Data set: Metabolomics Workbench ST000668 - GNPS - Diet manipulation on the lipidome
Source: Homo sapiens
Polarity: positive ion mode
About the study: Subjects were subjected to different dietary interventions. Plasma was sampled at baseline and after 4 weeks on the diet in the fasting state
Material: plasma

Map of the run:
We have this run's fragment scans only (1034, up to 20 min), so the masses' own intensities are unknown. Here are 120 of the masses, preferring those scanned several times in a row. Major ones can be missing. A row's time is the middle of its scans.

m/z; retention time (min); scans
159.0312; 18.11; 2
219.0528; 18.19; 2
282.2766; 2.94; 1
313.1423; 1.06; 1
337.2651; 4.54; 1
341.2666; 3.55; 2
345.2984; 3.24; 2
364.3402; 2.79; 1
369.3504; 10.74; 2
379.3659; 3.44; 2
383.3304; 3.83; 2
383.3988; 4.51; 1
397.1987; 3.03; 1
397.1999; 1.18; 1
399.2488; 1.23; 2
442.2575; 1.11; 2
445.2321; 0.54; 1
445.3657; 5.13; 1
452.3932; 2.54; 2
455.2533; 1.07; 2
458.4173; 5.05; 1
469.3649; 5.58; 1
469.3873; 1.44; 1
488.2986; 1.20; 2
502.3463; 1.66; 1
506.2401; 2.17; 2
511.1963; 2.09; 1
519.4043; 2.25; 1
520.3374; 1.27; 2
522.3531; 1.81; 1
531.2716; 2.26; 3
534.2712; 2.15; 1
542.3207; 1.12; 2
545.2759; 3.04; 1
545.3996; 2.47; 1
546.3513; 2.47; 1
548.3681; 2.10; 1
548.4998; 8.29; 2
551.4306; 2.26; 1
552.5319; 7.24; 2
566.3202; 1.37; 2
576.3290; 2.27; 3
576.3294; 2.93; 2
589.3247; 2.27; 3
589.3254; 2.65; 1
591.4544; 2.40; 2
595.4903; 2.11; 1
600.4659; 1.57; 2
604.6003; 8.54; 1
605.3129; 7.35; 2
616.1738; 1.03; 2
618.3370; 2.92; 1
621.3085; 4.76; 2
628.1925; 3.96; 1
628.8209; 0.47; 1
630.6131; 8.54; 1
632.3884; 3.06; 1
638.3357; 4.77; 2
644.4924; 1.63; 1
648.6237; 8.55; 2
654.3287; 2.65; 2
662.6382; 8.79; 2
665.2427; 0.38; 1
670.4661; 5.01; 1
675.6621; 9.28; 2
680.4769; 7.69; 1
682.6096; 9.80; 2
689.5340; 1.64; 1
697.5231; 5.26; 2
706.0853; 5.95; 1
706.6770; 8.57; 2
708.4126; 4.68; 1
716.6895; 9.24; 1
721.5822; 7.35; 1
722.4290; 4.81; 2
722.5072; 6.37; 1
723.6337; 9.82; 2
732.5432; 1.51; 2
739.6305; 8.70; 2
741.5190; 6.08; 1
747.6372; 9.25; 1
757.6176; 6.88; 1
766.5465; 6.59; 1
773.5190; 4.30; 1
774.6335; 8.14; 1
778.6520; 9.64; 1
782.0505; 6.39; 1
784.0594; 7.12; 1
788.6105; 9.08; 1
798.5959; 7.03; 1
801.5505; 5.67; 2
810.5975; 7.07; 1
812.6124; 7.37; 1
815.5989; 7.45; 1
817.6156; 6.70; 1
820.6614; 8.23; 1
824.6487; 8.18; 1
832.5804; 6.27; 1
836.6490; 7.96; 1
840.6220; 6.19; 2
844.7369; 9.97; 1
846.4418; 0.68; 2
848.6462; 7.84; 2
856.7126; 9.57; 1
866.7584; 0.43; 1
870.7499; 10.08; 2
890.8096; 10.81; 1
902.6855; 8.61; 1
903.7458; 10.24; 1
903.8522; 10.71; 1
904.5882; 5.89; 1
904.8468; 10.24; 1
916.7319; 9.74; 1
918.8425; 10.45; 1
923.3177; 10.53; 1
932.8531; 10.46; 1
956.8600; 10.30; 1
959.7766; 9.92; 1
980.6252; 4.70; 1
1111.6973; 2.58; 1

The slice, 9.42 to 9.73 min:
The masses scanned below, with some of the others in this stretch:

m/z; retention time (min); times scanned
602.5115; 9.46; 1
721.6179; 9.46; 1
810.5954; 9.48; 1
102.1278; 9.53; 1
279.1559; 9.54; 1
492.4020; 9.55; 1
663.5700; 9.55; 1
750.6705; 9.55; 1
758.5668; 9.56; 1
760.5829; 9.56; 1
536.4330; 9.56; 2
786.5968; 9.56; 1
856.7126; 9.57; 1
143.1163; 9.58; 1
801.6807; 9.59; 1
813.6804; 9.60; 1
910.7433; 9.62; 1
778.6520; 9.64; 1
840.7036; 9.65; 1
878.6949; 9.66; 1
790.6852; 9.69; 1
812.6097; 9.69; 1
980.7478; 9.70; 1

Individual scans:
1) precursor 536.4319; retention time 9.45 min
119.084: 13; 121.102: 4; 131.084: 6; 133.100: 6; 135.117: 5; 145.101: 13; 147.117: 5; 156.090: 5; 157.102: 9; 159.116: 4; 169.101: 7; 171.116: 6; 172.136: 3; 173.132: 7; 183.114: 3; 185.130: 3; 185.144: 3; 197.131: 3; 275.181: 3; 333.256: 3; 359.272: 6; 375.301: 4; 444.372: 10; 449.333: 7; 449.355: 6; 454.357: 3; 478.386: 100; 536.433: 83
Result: By mass alone: 173.132 C13H17+, 171.116 C13H15+, 169.101 C13H13+, 157.102 C12H13+, 145.101 C11H13+, 135.117 C10H15+, 133.100 C10H13+. No confident formula. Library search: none.

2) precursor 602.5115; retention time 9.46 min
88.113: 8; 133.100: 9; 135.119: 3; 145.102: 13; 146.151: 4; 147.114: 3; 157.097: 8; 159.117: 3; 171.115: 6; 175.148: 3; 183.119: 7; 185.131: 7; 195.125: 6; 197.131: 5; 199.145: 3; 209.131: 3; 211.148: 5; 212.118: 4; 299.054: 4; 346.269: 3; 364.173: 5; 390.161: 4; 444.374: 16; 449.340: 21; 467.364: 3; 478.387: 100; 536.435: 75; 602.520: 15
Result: Tentative composition C38H68NO4+. Confidence 0.58.
Peak assignments:
- 133.100: C10H13+
- 145.102: C11H13+
- 185.131: C14H17+
- 197.131: C15H17+
- 211.148: C16H19+
- 478.387: C29H52NO4+

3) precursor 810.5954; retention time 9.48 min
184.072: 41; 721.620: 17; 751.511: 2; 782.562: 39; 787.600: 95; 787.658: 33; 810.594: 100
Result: The ion is C46H85NO8P+.

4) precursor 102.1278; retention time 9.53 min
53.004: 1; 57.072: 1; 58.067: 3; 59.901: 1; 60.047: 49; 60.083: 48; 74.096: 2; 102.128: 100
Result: Tentative composition C6H16N+.

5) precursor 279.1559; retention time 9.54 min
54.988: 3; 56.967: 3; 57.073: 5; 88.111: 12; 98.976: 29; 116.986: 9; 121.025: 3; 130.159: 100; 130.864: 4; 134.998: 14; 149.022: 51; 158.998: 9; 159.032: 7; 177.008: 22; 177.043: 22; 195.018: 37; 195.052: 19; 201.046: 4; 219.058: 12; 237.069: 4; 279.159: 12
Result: Tentative composition C16H23O4+. Much of the strong signal is not assigned to this ion.

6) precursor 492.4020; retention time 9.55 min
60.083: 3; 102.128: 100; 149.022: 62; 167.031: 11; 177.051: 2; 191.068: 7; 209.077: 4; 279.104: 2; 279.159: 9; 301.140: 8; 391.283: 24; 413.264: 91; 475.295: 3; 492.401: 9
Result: The ion is C30H54NO4+. This scan alone may not settle the call. Confidence 0.91.
Peak assignments:
- 102.128: C6H16N+
- 149.022: C8H5O3+
- 279.159: C16H23O4+
- 391.283: C24H39O4+
- 492.401: C30H54NO4+ precursor

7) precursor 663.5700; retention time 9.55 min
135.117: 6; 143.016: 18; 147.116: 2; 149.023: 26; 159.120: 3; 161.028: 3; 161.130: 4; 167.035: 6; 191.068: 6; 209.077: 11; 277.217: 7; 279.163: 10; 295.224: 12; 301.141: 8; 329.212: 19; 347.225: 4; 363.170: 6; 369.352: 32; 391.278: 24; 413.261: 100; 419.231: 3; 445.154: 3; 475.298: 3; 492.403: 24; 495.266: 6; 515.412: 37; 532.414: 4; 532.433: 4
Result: The ion is C45H75O3+. This scan alone may not settle the call. Much of the strong signal is not assigned to this ion.

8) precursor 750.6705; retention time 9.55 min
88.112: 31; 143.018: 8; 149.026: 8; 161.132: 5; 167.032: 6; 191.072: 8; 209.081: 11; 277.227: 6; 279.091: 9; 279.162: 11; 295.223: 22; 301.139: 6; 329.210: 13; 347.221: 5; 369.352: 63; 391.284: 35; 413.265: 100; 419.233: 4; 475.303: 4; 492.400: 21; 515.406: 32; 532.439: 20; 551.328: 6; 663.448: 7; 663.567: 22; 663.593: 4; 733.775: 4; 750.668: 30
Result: By mass alone: 161.132 C12H17+, 88.112 C5H14N+. No confident formula. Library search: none.

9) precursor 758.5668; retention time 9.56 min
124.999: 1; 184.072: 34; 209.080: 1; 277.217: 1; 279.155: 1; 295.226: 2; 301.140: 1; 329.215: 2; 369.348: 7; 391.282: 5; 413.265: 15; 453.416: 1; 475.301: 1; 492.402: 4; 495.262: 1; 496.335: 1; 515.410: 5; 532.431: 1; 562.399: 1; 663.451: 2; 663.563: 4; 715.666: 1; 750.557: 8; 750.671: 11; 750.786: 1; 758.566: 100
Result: Level 3: PC 34:2 | C42H80NO8P | [M+H]+.
Peak assignments:
- 184.072: C5H15NO4P+
- 277.217: C18H29O2+
- 295.226: C18H31O3+
- 369.348: C27H45+
- 391.282: C24H39O4+
- 492.402: C30H54NO4+
- 758.566: C42H81NO8P+ precursor

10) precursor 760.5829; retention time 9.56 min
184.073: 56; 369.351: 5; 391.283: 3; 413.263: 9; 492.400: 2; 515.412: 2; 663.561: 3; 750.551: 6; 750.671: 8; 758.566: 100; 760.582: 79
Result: phosphatidylcholine; PC 34:1; C42H82NO8P; [M+H]+. Sum composition; the individual chains are not resolved.
Peak assignments:
- 184.073: C5H15NO4P+
- 369.351: C27H45+
- 413.263: C19H42O7P+
- 760.582: C42H83NO8P+ precursor

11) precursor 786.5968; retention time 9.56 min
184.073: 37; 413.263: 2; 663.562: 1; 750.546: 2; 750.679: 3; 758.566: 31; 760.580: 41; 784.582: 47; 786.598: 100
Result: Fragments are those of a phosphatidylcholine. Mass fits PC 36:2, C44H84NO8P, as [M+H]+. Sum composition; the individual chains are not resolved.
Peak assignments:
- 184.073: C5H15NO4P+
- 413.263: C19H42O7P+
- 758.566: C42H81NO8P+
- 760.580: C42H83NO8P+
- 786.598: C44H85NO8P+ precursor

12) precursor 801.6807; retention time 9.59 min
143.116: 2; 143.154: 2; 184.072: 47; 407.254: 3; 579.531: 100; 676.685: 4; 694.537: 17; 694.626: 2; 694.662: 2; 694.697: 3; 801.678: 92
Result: Tentative composition C46H94N2O6P+.

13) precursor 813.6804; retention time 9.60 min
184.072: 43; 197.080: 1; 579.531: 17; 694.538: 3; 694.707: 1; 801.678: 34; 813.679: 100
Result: Lipid: SM 42:2;O2 (C47H93N2O6P, [M+H]+).
Peak assignments:
- 184.072: C5H15NO4P+
- 813.679: C47H94N2O6P+ precursor

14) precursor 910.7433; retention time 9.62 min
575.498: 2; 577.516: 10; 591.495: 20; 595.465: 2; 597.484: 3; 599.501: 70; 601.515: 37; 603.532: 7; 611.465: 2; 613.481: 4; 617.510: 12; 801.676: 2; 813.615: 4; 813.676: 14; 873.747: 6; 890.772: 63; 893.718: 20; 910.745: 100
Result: C57H100NO7+; most likely C57H96O7 as [M+NH4]+. No structure assigned. Confidence 0.85.
Peak assignments:
- 577.516: C37H69O4+
- 591.495: C37H67O5+
- 597.484: C39H65O4+
- 599.501: C39H67O4+
- 601.515: C39H69O4+
- 603.532: C39H71O4+
- 613.481: C39H65O5+
- 617.510: C39H69O5+
- 813.676: C55H89O4+
- 893.718: C57H97O7+
- 910.745: C57H100NO7+ precursor

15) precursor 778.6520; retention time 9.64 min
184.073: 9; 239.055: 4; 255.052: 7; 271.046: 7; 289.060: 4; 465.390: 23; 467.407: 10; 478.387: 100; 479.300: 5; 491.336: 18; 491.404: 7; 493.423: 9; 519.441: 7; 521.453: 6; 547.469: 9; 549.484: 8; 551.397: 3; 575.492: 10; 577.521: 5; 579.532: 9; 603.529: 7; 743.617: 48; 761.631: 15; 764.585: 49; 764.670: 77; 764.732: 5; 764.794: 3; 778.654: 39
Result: Neutral losses: NH3 to 761.631, H2O + NH3 to 743.617. No confident formula. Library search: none.

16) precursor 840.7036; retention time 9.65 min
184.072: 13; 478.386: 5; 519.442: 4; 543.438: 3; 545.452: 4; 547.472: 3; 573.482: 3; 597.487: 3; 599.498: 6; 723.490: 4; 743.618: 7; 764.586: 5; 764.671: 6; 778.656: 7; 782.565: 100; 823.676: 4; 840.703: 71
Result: Tentative composition C53H94NO6+. Much of the strong signal is not assigned to this ion.

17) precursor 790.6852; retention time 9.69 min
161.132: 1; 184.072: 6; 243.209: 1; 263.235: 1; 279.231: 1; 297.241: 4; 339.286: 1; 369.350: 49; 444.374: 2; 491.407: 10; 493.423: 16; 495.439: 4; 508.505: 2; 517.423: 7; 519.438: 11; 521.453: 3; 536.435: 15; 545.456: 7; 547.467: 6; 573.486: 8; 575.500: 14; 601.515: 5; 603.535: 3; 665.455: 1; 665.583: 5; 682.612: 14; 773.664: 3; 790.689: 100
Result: [M+NH4]+ of TG 46:3, C49H88O6 (rule-based lipid annotation).
Peak assignments:
- 297.241: C18H33O3+
- 369.350: C27H45+
- 491.407: C31H55O4+
- 493.423: C31H57O4+
- 495.439: C31H59O4+
- 517.423: C33H57O4+
- 519.438: C33H59O4+
- 521.453: C33H61O4+
- 545.456: C35H61O4+
- 547.467: C35H63O4+
- 573.486: C37H65O4+
- 575.500: C37H67O4+
- 601.515: C39H69O4+
- 603.535: C39H71O4+
- 773.664: C49H89O6+
- 790.689: C49H92NO6+ precursor

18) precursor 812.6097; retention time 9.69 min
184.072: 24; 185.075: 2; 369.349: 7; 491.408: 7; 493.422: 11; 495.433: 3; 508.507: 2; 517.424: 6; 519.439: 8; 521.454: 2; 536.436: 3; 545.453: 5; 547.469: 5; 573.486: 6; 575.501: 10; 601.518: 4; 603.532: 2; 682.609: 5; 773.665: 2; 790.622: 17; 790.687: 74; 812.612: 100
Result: Tentative composition C46H87NO8P+. This scan alone may not settle the call.

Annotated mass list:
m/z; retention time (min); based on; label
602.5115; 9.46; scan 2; tentatively C38H68NO4+
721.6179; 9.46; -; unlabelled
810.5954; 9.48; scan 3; probably C46H85NO8P+
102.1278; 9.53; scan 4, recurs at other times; tentatively C6H16N+ (perhaps background, or a peak's tail)
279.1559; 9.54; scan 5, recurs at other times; tentatively C16H23O4+ (the spectrum may be mixed) (perhaps background, or a peak's tail)
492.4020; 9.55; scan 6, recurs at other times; probably C30H54NO4+ (perhaps background, or a peak's tail)
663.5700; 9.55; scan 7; probably C45H75O3+ (the spectrum may be mixed)
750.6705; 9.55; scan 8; unlabelled
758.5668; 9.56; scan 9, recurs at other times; PC 34:2, C42H80NO8P [M+H]+ (perhaps background, or a peak's tail)
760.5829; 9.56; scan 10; PC 34:1, C42H82NO8P [M+H]+
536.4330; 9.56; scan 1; unlabelled
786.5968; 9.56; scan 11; PC 36:2, C44H84NO8P [M+H]+
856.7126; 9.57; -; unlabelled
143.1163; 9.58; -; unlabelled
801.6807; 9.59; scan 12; tentatively C46H94N2O6P+
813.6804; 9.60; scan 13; SM 42:2;O2, C47H93N2O6P [M+H]+
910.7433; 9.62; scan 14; probably C57H96O7 [M+NH4]+
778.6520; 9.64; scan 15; unlabelled
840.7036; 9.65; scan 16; tentatively C53H94NO6+ (the spectrum may be mixed)
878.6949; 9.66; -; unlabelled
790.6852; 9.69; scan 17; TG 46:3, C49H88O6 [M+NH4]+
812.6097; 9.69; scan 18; tentatively C46H87NO8P+
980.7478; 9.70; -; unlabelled